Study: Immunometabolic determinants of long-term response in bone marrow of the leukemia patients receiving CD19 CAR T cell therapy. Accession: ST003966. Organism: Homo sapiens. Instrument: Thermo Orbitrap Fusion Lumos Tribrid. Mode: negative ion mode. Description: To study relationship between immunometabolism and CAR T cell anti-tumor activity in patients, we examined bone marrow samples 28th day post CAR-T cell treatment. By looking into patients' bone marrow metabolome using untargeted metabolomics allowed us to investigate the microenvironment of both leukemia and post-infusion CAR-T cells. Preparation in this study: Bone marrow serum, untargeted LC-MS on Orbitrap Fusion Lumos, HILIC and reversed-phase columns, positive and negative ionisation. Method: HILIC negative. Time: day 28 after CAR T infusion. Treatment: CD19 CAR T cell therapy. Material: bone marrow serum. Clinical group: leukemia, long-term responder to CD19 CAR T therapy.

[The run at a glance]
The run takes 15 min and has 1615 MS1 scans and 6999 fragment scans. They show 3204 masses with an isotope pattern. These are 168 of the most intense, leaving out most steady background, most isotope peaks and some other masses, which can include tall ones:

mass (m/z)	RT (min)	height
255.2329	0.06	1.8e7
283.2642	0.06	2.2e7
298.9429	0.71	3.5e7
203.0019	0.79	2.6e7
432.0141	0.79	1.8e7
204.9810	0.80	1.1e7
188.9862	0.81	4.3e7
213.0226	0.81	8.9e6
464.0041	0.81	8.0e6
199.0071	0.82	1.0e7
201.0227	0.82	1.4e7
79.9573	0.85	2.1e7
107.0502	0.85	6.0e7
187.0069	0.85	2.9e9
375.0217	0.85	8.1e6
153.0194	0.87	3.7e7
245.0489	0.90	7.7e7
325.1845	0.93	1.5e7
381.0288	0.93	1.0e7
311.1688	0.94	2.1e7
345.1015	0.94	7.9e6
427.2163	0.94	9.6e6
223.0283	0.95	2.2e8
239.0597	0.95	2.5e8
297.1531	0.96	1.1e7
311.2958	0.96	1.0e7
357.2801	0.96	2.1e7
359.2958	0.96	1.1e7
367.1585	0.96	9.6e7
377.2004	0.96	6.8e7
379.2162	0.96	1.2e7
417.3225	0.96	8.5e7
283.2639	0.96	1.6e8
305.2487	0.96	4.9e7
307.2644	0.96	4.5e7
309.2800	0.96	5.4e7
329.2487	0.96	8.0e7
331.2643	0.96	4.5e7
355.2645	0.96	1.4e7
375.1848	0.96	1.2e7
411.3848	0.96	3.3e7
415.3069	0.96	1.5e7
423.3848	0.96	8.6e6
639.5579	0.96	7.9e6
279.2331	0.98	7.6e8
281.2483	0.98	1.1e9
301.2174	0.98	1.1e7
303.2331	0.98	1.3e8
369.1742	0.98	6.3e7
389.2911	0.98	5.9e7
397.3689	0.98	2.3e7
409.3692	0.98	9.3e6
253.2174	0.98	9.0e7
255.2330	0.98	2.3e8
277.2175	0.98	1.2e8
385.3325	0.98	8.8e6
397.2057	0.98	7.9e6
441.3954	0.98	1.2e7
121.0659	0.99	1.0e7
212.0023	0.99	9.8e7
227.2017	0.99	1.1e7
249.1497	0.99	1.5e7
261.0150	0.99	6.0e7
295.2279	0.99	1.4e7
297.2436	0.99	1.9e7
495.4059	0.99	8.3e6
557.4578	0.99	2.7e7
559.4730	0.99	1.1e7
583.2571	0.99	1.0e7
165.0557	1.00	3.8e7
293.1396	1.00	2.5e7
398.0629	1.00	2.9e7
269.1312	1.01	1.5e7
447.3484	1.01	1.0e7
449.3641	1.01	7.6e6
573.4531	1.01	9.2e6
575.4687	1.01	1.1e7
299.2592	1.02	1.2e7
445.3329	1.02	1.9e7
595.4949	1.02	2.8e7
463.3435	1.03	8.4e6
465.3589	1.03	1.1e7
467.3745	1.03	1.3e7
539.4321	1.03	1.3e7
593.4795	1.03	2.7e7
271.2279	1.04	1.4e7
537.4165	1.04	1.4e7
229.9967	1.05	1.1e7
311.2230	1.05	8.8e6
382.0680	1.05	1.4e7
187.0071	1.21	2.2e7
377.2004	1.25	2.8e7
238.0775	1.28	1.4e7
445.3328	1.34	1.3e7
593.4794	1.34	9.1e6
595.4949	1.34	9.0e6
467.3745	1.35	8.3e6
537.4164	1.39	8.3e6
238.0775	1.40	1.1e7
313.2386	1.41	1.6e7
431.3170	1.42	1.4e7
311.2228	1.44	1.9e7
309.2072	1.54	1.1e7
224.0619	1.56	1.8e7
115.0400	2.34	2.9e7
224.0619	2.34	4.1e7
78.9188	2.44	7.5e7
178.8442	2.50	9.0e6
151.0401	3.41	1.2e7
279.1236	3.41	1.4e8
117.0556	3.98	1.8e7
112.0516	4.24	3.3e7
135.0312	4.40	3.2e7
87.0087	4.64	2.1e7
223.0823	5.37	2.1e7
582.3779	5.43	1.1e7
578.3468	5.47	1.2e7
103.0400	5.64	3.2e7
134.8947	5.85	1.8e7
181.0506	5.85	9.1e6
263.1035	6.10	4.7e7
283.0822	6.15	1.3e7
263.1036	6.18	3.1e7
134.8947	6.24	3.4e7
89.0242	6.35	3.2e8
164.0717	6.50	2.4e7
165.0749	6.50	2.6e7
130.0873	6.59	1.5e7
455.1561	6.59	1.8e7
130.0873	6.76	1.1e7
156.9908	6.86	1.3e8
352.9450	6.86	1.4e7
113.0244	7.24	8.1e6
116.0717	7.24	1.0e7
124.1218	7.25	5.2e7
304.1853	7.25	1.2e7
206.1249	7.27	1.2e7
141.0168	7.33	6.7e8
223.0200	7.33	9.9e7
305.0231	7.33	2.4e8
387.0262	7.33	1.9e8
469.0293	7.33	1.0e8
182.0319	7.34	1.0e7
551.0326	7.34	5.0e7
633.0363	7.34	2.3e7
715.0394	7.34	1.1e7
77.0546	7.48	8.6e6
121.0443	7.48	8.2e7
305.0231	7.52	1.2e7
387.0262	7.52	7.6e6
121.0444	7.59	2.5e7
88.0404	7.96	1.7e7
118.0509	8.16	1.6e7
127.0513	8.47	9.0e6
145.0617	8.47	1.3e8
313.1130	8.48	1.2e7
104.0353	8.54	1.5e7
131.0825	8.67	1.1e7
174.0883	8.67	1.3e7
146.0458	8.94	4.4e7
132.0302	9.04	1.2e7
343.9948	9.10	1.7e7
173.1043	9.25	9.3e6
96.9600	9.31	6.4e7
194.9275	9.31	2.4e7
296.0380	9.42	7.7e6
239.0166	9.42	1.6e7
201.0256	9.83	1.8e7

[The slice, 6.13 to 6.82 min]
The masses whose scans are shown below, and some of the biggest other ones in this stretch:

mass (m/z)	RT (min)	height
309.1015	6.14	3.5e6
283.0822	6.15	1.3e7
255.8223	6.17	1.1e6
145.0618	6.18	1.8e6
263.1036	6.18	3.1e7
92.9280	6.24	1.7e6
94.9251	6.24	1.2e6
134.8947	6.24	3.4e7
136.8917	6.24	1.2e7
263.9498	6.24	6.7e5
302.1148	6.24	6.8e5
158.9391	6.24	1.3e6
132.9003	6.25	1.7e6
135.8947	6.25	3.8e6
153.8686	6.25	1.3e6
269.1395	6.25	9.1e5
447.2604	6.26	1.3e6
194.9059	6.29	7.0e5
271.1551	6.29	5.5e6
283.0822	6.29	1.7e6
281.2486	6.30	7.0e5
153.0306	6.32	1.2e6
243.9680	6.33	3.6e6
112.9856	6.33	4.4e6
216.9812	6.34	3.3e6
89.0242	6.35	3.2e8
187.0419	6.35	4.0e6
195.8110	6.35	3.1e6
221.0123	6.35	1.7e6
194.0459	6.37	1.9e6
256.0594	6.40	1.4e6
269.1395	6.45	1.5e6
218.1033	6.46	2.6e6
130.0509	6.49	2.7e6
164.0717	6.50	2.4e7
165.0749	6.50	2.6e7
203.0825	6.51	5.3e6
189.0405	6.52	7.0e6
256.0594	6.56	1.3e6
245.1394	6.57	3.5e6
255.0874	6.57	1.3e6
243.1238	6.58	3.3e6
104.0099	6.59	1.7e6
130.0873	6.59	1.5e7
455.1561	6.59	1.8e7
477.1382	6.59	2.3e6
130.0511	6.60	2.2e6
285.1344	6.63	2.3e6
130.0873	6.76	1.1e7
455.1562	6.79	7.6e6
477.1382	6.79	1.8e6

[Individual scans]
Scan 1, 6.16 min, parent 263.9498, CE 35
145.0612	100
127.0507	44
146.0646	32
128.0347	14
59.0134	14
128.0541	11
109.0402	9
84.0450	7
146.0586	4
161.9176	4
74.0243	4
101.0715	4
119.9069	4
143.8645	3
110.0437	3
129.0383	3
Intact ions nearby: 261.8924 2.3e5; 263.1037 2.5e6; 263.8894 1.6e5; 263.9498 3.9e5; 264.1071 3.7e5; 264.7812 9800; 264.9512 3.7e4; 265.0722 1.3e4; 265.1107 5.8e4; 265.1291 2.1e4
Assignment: Low-mass fragments fit 59.0134 C2H3O2-. The spectrum may be mixed.

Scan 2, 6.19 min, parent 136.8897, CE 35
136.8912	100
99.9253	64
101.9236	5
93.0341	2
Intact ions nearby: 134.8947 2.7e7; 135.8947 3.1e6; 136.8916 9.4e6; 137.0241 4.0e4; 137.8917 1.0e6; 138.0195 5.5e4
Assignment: Likely inorganic or metal-containing ion.

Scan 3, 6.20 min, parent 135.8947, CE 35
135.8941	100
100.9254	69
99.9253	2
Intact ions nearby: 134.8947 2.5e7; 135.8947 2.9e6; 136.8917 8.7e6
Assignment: Likely inorganic or metal-containing ion.

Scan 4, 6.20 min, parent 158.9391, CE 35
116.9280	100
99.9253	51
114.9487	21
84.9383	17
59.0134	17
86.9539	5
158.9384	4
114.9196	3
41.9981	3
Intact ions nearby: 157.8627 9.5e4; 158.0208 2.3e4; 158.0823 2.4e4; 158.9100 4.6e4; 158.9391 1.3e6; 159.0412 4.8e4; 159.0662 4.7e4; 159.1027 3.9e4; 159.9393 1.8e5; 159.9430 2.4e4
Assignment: Likely inorganic or metal-containing ion.

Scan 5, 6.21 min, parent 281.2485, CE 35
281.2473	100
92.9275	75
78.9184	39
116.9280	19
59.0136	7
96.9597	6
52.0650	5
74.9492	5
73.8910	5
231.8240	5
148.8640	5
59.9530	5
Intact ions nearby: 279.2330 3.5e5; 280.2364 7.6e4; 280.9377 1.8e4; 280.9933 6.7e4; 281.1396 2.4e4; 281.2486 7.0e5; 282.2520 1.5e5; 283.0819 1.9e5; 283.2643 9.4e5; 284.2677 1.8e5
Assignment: Ion formula C18H33O2-; adduct and structure open. Some main peaks are unassigned, so the spectrum may be mixed.

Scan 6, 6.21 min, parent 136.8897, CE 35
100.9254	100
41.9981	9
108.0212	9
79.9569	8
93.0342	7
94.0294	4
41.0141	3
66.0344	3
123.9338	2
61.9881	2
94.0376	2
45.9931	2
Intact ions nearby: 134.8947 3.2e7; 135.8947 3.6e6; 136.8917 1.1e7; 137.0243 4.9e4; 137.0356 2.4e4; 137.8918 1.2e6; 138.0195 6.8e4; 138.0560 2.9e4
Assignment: Likely inorganic or metal-containing ion. A better scan would help confirm this.

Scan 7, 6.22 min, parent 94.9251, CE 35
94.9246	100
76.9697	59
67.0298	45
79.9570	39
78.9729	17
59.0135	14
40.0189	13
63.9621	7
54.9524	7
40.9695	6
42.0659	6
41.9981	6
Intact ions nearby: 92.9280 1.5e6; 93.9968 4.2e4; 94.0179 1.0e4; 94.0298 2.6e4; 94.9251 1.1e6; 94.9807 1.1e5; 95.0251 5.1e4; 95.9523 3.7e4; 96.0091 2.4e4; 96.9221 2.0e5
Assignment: Likely inorganic or metal-containing ion.

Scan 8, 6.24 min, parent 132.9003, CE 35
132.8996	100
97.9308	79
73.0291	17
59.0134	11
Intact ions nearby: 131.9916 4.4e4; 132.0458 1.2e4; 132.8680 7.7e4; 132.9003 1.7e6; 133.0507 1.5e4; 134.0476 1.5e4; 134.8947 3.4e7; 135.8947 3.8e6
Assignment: Unassigned.

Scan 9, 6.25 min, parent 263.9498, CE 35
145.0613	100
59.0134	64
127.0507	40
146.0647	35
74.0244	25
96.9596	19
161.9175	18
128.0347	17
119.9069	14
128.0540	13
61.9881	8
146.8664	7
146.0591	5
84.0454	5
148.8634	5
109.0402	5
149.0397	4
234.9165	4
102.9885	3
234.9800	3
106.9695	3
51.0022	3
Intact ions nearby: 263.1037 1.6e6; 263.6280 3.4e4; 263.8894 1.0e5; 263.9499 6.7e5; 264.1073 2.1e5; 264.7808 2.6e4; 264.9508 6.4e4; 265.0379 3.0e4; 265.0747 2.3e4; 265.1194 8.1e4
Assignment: Low-mass fragments fit 59.0134 C2H3O2-.

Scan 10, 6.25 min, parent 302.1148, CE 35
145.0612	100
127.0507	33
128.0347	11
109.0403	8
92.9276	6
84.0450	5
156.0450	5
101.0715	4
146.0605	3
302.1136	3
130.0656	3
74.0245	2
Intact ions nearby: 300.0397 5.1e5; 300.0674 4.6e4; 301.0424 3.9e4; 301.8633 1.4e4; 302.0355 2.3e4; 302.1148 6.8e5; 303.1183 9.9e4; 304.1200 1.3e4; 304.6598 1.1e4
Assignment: Assigned ions: 145.0612 C5H9N2O3-, 128.0347 C5H6NO3-, 127.0507 C5H7N2O2-. [M-H]- of C15H17N3O4; best candidate, uncertain: NC(=O)CCC(NC(=O)Cc1cc2ccccc2[nH]1)C(=O)O. Class: Carboxylic acids and derivatives.
Candidates for C15H17N3O4 [M-H]-, with the chance of each:
  NC(=O)CCC(NC(=O)Cc1cc2ccccc2[nH]1)C(=O)O: 0.52
  indol-3-ylacetylglutamine, NC(=O)CCC(NC(=O)Cc1c[nH]c2ccccc12)C(=O)O: 0.14
  other: 0.34

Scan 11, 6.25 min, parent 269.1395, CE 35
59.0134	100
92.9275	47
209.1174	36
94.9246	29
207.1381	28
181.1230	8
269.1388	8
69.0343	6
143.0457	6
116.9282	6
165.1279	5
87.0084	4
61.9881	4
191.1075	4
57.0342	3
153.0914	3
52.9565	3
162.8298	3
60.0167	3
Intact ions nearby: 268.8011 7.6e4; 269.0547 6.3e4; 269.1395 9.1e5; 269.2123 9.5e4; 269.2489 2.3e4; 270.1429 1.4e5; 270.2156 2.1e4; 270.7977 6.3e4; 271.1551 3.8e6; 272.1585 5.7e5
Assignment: Fragment formulas: 209.1174 C12H17O3-, 207.1381 C13H19O2-, 181.1230 C11H17O2-, 59.0134 C2H3O2-. Ion formula probably C14H21O5-.

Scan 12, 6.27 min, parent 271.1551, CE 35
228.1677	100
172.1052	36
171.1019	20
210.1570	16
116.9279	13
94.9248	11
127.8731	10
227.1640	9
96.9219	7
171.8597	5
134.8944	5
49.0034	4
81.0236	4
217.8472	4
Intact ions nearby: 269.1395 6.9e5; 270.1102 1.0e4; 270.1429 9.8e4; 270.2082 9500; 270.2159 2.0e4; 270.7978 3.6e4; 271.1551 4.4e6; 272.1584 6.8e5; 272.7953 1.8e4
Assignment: Ion formula C14H23O5-; adduct and structure open. A better scan would help confirm this. Some main peaks are unassigned, so the spectrum may be mixed.

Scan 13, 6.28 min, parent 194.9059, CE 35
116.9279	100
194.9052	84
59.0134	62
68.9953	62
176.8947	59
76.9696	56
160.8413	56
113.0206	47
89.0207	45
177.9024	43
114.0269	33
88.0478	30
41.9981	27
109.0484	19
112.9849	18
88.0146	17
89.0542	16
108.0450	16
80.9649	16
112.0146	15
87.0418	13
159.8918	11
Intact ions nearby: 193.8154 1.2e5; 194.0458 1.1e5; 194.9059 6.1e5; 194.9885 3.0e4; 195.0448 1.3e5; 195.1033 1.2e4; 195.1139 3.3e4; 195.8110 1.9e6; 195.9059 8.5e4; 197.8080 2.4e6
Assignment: Likely iron adduct ion: FeC2H3O5S-.

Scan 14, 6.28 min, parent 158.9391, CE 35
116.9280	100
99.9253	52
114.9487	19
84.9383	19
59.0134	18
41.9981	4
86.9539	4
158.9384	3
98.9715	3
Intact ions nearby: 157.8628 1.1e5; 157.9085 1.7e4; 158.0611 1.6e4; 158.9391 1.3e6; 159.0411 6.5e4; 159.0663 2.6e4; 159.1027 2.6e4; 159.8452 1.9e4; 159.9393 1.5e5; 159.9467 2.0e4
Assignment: Likely inorganic or metal-containing ion.

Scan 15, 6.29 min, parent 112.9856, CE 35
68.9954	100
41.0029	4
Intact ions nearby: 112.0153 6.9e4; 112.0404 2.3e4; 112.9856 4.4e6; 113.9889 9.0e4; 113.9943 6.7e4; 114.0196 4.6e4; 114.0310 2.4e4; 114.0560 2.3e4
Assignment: Tentatively Trifluoroacetic acid, O=C(O)C(F)(F)F or a related isomer (C2HF3O2, [M-H]-). Class: Carboxylic acids and derivatives.
Candidates for C2HF3O2 [M-H]-, with the chance of each:
  Trifluoroacetic acid, O=C(O)C(F)(F)F: 0.49
  other: 0.51

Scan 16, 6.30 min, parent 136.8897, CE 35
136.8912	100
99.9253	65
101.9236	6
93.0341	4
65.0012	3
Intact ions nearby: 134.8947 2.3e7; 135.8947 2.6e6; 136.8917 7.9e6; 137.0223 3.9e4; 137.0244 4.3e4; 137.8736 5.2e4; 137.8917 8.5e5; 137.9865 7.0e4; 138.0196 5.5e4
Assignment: Likely inorganic or metal-containing ion.

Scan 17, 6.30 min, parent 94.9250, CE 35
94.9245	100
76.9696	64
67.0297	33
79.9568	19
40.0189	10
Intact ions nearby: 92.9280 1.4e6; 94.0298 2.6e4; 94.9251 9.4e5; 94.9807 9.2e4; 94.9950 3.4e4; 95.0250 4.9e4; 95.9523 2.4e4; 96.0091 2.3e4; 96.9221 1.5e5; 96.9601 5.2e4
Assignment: Likely inorganic or metal-containing ion.

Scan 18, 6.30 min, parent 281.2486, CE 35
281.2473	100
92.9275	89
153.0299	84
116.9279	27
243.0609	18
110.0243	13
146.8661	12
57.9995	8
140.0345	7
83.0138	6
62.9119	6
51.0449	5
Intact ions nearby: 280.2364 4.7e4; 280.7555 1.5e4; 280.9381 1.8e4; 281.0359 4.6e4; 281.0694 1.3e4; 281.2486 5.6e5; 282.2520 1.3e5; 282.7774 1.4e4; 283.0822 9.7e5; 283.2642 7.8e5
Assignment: Ion formula probably C18H33O2-. A better scan would help confirm this. Some main peaks are unassigned, so the spectrum may be mixed.

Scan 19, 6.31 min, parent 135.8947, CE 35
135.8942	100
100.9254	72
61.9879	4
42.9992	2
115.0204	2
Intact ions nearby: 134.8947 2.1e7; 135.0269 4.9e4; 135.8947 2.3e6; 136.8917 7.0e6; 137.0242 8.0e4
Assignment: Likely inorganic or metal-containing ion.

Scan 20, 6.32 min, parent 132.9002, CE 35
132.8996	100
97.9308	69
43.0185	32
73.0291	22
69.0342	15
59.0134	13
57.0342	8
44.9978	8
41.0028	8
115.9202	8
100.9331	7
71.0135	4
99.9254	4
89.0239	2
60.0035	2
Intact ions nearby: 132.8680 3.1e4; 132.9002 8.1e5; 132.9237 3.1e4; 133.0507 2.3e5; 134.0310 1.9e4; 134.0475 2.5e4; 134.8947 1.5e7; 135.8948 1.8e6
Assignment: Not annotated.

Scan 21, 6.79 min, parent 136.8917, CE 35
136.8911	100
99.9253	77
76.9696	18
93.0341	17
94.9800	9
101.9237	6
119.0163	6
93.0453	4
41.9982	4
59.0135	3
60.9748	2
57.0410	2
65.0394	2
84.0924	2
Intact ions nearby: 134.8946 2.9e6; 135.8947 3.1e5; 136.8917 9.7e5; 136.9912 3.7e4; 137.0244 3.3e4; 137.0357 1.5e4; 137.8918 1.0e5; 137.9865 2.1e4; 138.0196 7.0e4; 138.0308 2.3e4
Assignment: Not annotated.

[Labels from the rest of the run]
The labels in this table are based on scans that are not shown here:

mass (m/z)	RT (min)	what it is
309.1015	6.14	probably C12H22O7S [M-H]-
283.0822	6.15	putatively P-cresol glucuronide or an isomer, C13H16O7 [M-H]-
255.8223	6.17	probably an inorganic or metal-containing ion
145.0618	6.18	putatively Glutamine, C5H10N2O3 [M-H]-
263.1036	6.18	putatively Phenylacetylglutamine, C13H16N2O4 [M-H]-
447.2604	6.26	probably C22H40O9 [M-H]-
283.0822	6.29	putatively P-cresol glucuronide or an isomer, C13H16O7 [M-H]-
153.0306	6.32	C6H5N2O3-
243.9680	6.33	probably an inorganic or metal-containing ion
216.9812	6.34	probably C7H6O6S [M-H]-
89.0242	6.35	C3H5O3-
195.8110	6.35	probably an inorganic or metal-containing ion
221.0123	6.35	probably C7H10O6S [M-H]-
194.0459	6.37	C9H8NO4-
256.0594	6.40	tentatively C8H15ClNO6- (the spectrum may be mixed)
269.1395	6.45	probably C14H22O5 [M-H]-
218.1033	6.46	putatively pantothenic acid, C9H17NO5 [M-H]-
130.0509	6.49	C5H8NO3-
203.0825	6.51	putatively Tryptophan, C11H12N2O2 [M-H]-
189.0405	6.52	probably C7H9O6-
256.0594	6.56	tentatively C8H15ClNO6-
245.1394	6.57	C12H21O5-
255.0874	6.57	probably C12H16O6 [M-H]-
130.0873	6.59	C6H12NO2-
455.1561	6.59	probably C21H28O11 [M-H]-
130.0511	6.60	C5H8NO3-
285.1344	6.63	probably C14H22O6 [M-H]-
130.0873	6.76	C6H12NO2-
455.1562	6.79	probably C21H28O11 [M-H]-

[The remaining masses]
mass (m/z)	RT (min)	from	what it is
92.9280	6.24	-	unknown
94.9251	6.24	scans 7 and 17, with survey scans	probably an isotope peak of 92.9280
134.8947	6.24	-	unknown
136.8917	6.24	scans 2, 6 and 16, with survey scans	probably an isotope peak of 134.8947
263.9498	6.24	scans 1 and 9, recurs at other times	unknown (perhaps background, or a peak's tail)
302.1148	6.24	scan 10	tentatively NC(=O)CCC(NC(=O)Cc1cc2ccccc2[nH]1)C(=O)O, C15H17N3O4 [M-H]-
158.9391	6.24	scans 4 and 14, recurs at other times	probably an inorganic or metal-containing ion (perhaps background, or a peak's tail)
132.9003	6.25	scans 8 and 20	unknown
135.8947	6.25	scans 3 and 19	probably an inorganic or metal-containing ion
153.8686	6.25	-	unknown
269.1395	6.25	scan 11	tentatively C14H21O5-
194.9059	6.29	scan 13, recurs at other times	probably an iron adduct ion (perhaps background, or a peak's tail)
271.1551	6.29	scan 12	probably C14H23O5- (the spectrum may be mixed)
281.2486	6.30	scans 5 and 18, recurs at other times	probably C18H33O2- (the spectrum may be mixed) (perhaps background, or a peak's tail)
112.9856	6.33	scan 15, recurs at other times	tentatively Trifluoroacetic acid or an isomer, C2HF3O2 [M-H]-, usually a lab contaminant (perhaps background, or a peak's tail)
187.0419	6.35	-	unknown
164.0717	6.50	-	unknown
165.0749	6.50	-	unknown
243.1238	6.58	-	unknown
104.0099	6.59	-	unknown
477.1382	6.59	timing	probably [M+Na-2H]- of the molecule that gives 455.1561 (C21H28O11)
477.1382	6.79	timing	probably [M+Na-2H]- of the molecule that gives 455.1562 (C21H28O11)

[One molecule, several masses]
- At 6.59 min, 2 masses probably come from one molecule, C21H28O11: 455.1561 [M-H]- and 477.1382 [M+Na-2H]-.
- At 6.79 min, 2 masses probably come from one molecule, C21H28O11: 455.1562 [M-H]- and 477.1382 [M+Na-2H]-.